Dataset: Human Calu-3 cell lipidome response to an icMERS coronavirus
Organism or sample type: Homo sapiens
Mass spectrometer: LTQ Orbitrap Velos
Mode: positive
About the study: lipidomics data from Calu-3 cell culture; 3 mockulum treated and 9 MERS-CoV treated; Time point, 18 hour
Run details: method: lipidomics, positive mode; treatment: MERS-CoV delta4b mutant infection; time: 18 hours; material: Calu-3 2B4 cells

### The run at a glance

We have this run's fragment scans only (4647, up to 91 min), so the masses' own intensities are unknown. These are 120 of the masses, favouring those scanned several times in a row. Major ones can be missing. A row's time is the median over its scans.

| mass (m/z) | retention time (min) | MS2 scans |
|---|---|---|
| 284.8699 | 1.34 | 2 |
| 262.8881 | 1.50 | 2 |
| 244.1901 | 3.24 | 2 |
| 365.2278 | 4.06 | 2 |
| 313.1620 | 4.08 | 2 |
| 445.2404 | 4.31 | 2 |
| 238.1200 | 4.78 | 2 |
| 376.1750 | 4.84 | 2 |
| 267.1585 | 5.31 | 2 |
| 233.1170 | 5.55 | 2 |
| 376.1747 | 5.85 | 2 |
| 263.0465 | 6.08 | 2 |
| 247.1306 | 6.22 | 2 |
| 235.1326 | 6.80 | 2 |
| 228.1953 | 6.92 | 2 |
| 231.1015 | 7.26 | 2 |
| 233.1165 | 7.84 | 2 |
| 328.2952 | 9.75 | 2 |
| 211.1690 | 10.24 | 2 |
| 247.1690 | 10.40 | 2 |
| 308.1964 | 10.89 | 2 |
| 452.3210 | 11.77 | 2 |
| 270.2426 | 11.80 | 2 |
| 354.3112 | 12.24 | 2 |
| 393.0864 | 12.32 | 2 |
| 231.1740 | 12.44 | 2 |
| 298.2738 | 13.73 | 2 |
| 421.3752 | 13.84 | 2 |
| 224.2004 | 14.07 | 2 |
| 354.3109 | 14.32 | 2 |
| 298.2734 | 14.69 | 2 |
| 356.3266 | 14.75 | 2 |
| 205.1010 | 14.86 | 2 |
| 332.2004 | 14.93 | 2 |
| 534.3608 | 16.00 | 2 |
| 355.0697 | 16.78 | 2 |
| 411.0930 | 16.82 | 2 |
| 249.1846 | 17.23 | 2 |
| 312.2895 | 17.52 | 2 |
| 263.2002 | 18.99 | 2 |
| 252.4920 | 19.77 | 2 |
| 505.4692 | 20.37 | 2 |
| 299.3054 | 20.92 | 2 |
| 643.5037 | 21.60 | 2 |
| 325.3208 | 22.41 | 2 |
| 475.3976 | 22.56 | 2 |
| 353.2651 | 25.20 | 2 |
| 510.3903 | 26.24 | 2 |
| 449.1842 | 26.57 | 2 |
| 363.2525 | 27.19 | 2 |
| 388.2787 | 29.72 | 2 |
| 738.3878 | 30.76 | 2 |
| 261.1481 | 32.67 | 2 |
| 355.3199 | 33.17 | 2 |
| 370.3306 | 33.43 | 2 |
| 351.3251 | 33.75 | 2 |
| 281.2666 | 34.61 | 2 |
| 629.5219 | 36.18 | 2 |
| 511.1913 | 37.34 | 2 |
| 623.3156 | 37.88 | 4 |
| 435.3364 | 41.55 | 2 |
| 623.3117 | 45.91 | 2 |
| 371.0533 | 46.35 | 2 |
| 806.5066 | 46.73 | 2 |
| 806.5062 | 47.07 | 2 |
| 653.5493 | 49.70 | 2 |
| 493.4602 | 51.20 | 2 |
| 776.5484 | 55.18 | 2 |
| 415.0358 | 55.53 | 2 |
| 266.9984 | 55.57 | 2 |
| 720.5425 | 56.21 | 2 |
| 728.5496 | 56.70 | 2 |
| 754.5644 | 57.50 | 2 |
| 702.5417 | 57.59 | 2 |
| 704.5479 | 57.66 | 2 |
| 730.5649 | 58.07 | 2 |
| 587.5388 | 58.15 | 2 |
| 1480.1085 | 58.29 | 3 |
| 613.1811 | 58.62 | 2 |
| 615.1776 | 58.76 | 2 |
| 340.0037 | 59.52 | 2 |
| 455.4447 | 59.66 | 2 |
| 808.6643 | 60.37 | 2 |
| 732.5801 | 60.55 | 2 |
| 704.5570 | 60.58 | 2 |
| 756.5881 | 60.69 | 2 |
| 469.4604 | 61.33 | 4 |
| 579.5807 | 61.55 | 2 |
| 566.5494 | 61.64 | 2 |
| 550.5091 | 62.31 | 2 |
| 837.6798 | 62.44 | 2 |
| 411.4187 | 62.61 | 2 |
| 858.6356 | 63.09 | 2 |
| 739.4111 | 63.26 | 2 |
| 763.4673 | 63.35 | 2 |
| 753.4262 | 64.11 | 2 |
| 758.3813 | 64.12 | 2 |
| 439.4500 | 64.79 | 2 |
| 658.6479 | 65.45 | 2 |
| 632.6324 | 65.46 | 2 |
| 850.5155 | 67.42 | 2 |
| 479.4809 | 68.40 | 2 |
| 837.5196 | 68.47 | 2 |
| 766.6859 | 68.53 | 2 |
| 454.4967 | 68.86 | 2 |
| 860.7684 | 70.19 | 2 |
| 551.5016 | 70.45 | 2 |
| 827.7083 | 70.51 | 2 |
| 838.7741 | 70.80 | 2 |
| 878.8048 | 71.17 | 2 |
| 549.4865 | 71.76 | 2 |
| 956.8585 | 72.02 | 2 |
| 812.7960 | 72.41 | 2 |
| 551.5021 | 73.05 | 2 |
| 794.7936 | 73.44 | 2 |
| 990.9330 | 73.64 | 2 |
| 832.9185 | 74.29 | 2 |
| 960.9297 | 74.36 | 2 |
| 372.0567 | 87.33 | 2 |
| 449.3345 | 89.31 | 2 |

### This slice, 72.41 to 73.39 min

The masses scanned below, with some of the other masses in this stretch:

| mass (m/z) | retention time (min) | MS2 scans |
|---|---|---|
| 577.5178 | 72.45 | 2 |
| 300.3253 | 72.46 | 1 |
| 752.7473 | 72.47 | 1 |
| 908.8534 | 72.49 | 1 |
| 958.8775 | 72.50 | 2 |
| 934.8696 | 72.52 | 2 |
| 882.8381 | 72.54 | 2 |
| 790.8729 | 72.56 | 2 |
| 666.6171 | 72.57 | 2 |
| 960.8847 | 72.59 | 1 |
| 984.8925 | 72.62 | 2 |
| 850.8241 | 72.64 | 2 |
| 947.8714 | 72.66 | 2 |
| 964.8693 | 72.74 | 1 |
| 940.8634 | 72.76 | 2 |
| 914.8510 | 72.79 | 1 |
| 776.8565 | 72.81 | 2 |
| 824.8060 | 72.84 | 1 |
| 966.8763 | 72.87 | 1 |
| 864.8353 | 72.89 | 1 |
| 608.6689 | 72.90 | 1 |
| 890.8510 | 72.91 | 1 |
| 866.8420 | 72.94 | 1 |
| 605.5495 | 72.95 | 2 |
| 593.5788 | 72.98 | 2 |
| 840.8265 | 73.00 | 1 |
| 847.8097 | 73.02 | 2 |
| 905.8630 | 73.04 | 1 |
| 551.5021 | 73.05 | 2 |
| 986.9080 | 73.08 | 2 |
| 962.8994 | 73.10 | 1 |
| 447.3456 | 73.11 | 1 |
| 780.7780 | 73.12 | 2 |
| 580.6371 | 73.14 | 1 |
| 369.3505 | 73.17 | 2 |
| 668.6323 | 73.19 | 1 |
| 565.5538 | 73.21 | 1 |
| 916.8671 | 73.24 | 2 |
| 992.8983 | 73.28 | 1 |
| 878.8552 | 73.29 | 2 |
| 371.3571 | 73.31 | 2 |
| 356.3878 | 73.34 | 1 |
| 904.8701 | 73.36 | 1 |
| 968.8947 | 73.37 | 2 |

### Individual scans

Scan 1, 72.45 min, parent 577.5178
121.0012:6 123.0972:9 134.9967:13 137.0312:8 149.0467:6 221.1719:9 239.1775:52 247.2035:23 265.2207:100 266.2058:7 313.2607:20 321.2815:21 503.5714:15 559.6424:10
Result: Tentative composition C37H69O4+. A better scan would help confirm this.

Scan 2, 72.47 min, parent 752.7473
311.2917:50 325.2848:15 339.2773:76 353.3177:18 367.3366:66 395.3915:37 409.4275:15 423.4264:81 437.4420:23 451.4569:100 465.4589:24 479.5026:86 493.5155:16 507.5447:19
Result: Tentative composition C48H98NO4+. A better scan would help confirm this.

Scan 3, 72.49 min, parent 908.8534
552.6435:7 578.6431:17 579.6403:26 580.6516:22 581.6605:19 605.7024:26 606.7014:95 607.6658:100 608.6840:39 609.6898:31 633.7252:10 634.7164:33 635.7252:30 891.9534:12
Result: Tentative composition C57H112NO6+. What was isolated is the M+2 isotope of that ion.

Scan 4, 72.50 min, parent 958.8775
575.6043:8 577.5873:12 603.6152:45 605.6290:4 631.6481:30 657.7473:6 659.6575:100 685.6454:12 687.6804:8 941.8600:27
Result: Tentative composition C61H116NO6+.

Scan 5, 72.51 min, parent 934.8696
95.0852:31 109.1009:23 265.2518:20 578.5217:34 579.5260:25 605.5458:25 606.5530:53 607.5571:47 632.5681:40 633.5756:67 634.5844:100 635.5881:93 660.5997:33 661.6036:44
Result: The ion is C59H114NO6+. What was isolated is the M+2 isotope of that ion.

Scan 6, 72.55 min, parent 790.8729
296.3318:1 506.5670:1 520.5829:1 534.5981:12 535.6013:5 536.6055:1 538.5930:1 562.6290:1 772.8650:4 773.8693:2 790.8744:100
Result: Tentatively N,N-dioctadecyloctadecan-1-amine oxide, CCCCCCCCCCCCCCCCCC[N+]([O-])(CCCCCCCCCCCCCCCCCC)CCCCCCCCCCCCCCCCCC or a related isomer (C54H111NO, [M+H]+).
Annotated peaks: 296.3318 C20H42N+ | 506.5670 C35H72N+ | 520.5829 C36H74N+ | 534.5981 C37H76N+ | 538.5930 C36H76NO+ | 562.6290 C39H80N+ | 772.8650 C54H110N+ (loss of H2O) | 790.8744 C54H112NO+ (precursor)

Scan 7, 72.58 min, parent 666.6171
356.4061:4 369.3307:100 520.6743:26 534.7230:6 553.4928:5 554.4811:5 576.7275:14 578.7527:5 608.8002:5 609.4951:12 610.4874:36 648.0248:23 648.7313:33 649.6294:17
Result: The ion is C45H80NO2+. A better scan would help confirm this.

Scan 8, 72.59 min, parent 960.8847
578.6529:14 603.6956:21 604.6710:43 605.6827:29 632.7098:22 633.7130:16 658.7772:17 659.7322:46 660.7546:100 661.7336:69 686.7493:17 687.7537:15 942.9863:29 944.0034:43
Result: The ion is C61H116NO6+. What was isolated is the M+2 isotope of that ion.

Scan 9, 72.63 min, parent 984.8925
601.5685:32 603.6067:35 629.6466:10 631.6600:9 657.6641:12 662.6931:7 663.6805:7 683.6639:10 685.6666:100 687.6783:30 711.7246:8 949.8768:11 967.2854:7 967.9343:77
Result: Tentative composition C63H118NO6+.

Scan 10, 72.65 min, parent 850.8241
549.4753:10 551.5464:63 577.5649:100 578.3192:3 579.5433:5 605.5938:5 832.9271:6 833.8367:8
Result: Tentative composition C54H108NO5+. A better scan would help confirm this.

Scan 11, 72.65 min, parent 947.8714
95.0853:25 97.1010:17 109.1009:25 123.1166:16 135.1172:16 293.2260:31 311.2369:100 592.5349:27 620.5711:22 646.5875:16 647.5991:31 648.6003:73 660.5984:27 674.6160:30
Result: Tentative composition C59H115N2O6+. Another ion of the same compound would help confirm this.
Annotated peaks: 95.0853 C7H11+ | 97.1010 C7H13+ | 109.1009 C8H13+ | 123.1166 C9H15+ | 135.1172 C10H15+ | 293.2260 C22H29+ | 311.2369 C22H31O+ | 647.5991 C42H79O4+

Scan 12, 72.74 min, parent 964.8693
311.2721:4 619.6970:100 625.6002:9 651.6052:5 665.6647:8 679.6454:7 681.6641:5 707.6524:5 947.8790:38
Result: Tentative composition C63H114NO5+. A better scan would help confirm this.
Annotated peaks: 651.6052 C45H79O2+ | 707.6524 C45H87O5+

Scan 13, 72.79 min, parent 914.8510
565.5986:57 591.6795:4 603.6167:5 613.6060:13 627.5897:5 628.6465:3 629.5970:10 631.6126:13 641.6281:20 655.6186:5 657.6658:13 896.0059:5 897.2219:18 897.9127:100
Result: Tentative composition C59H112NO5+. A better scan would help confirm this.

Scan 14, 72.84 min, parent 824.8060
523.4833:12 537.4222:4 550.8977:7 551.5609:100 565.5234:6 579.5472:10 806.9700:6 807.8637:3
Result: Tentative composition C52H106NO5+.

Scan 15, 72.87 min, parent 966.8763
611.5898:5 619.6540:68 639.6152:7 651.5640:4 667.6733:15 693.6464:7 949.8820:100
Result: Tentative composition C63H114NO5+. What was isolated is the M+2 isotope of that ion.

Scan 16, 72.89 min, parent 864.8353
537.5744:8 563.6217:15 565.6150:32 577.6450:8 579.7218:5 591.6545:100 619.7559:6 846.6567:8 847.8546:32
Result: Tentative composition C55H110NO5+. A better scan would help confirm this.

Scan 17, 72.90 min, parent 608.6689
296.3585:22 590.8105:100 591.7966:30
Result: Likely inorganic or metal-containing ion.

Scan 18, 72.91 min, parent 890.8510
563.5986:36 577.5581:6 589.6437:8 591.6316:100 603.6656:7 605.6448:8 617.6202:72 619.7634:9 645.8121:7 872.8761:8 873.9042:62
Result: Tentative composition C57H112NO5+. A better scan would help confirm this.
Annotated peaks: 617.6202 C42H81O2+

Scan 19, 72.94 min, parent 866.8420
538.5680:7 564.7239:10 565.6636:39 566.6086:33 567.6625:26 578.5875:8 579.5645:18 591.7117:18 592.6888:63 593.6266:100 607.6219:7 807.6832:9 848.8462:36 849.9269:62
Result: Tentative composition C55H110NO5+. What was isolated is the M+2 isotope of that ion.

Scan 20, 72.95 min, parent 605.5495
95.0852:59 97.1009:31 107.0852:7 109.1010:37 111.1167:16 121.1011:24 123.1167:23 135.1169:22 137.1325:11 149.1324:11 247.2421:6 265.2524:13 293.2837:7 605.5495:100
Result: C39H73O4+; most likely C39H74O5 as [M+H-H2O]+. No structure assigned. Likely class: Glycerolipids.
Annotated peaks: 95.0852 C7H11+ | 97.1009 C7H13+ | 107.0852 C8H11+ | 109.1010 C8H13+ | 111.1167 C8H15+ | 121.1011 C9H13+ | 123.1167 C9H15+ | 135.1169 C10H15+ | 137.1325 C10H17+ | 149.1324 C11H17+ | 247.2421 C18H31+ | 265.2524 C18H33O+ | 293.2837 C20H37O+ | 605.5495 C39H73O4+ (precursor)

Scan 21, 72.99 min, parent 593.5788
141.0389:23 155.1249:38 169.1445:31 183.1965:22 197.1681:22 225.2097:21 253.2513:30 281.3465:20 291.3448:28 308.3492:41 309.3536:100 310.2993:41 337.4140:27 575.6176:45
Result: By mass alone: 169.1445 C8H17N4+. No formula scored well. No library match.

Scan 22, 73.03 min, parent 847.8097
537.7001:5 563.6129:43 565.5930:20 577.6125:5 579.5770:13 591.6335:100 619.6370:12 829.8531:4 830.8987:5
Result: Tentative composition C55H107O5+. A better scan would help confirm this.

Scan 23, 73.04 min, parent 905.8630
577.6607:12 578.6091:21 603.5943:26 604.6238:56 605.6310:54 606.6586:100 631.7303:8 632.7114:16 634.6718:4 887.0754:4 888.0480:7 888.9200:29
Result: Tentative composition C57H113N2O5+. A better scan would help confirm this.

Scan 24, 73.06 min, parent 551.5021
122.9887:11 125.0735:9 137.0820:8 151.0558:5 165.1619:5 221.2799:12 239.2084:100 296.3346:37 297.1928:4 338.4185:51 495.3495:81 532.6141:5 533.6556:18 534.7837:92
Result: The ion is C35H67O4+. A better scan would help confirm this. Much of the strong signal is not assigned to this ion.

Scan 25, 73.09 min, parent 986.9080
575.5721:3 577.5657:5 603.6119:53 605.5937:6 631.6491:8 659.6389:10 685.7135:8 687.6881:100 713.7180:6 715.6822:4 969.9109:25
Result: Tentative composition C63H120NO6+.
Annotated peaks: 713.7180 C49H93O2+ | 969.9109 C63H119NO5+•

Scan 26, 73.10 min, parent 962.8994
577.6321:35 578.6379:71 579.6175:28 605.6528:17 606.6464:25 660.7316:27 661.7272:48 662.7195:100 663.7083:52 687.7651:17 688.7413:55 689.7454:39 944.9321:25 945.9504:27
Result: Tentative composition C61H118NO6+. What was isolated is the M+2 isotope of that ion.

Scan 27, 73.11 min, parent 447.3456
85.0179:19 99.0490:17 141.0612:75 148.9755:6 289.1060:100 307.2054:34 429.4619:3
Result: Tentative composition C28H47O4+. A better scan would help confirm this. Much of the strong signal is not assigned to this ion.

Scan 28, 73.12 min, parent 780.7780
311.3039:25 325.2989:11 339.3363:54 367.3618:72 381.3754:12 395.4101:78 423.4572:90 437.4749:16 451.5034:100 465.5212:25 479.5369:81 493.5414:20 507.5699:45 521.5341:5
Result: Tentative composition C50H102NO4+. A better scan would help confirm this.

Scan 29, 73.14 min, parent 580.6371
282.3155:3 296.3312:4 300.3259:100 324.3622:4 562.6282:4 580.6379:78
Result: C39H82NO+; most likely C39H81NO as [M+H]+. No structure assigned. Likely class: Organonitrogen compounds.
Annotated peaks: 296.3312 C20H42N+ | 300.3259 C19H42NO+ | 324.3622 C22H46N+ | 562.6282 C39H80N+ (loss of H2O) | 580.6379 C39H82NO+ (precursor)

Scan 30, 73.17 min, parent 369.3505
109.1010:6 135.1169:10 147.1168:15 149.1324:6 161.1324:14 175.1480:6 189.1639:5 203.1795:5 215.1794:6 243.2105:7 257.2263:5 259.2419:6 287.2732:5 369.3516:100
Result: The ion is C27H45+. Likely class: Steroids and steroid derivatives.
Annotated peaks: 109.1010 C8H13+ | 135.1169 C10H15+ | 147.1168 C11H15+ | 149.1324 C11H17+ | 161.1324 C12H17+ | 175.1480 C13H19+ | 189.1639 C14H21+ | 203.1795 C15H23+ | 215.1794 C16H23+ | 243.2105 C18H27+ | 257.2263 C19H29+ | 259.2419 C19H31+ | 287.2732 C21H35+ (loss of C6H10) | 369.3516 C27H45+ (precursor)

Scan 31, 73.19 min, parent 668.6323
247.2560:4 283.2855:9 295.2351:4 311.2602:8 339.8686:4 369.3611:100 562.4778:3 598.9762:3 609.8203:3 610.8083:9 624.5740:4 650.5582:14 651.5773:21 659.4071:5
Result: Tentative composition C45H82NO2+.

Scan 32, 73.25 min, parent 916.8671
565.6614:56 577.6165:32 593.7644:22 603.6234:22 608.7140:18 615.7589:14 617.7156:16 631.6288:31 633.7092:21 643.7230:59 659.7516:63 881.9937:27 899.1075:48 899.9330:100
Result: Tentative composition C59H114NO5+. A better scan would help confirm this.

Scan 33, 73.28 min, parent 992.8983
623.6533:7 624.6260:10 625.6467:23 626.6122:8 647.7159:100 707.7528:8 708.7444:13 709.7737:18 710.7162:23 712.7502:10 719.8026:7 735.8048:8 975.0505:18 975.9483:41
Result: Tentative composition C65H118NO5+. A better scan would help confirm this.

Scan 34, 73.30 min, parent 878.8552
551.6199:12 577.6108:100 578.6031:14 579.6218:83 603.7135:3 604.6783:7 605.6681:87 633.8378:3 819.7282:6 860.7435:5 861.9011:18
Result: Tentative composition C56H112NO5+. A better scan would help confirm this.

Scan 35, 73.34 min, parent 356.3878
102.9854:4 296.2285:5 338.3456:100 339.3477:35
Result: Tentative composition C23H50NO+. A better scan would help confirm this. Much of the strong signal is not assigned to this ion.

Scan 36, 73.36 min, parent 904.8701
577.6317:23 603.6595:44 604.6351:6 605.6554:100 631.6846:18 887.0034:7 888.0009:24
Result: Tentative composition C58H114NO5+. A better scan would help confirm this.

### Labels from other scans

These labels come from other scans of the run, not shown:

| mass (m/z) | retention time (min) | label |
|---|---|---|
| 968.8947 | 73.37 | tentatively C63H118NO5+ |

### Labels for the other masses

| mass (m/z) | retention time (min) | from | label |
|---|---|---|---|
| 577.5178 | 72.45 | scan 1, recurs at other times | tentatively C37H69O4+ (perhaps background, or a peak's tail) |
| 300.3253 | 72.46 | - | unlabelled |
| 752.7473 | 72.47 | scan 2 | tentatively C48H98NO4+ |
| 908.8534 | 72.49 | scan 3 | perhaps an isotope peak of C57H112NO6+ |
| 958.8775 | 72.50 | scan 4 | tentatively C61H116NO6+ |
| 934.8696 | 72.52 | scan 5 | perhaps an isotope peak of C59H114NO6+ |
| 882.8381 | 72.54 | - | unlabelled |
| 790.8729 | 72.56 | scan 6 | tentatively N,N-dioctadecyloctadecan-1-amine oxide or an isomer, C54H111NO [M+H]+, usually a lab contaminant |
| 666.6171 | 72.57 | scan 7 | probably C45H80NO2+ |
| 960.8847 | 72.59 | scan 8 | perhaps an isotope peak of C61H116NO6+ |
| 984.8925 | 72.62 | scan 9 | tentatively C63H118NO6+ |
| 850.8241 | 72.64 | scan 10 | tentatively C54H108NO5+ |
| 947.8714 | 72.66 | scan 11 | tentatively C59H115N2O6+ |
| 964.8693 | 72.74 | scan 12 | tentatively C63H114NO5+ |
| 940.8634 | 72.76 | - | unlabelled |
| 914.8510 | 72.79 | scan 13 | tentatively C59H112NO5+ |
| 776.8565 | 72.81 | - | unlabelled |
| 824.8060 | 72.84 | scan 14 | tentatively C52H106NO5+ |
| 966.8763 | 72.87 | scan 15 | perhaps an isotope peak of C63H114NO5+ |
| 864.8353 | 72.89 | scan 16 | tentatively C55H110NO5+ |
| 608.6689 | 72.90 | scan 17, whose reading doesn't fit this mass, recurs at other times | unlabelled (perhaps background, or a peak's tail) |
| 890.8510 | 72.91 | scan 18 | tentatively C57H112NO5+ |
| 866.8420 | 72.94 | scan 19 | perhaps an isotope peak of C55H110NO5+ |
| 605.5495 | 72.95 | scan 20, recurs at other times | probably C39H74O5 [M+H-H2O]+ (perhaps background, or a peak's tail) |
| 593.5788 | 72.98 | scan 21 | unlabelled |
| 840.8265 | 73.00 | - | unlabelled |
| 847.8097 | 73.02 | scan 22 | tentatively C55H107O5+ |
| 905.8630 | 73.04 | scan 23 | tentatively C57H113N2O5+ |
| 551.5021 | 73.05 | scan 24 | probably C35H67O4+ (the spectrum may be mixed) |
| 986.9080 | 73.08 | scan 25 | tentatively C63H120NO6+ |
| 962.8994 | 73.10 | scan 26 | perhaps an isotope peak of C61H118NO6+ |
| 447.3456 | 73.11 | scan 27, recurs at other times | tentatively C28H47O4+ (the spectrum may be mixed) (perhaps background, or a peak's tail) |
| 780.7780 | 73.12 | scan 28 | tentatively C50H102NO4+ |
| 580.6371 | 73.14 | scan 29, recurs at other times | probably C39H81NO [M+H]+ (perhaps background, or a peak's tail) |
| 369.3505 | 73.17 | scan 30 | C27H45+ |
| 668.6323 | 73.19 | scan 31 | tentatively C45H82NO2+ |
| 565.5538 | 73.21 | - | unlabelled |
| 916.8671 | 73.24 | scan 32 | tentatively C59H114NO5+ |
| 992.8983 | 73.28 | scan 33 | tentatively C65H118NO5+ |
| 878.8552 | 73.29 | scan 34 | tentatively C56H112NO5+ |
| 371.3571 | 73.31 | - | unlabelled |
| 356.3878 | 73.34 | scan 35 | tentatively C23H50NO+ (the spectrum may be mixed) |
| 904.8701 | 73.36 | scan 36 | tentatively C58H114NO5+ |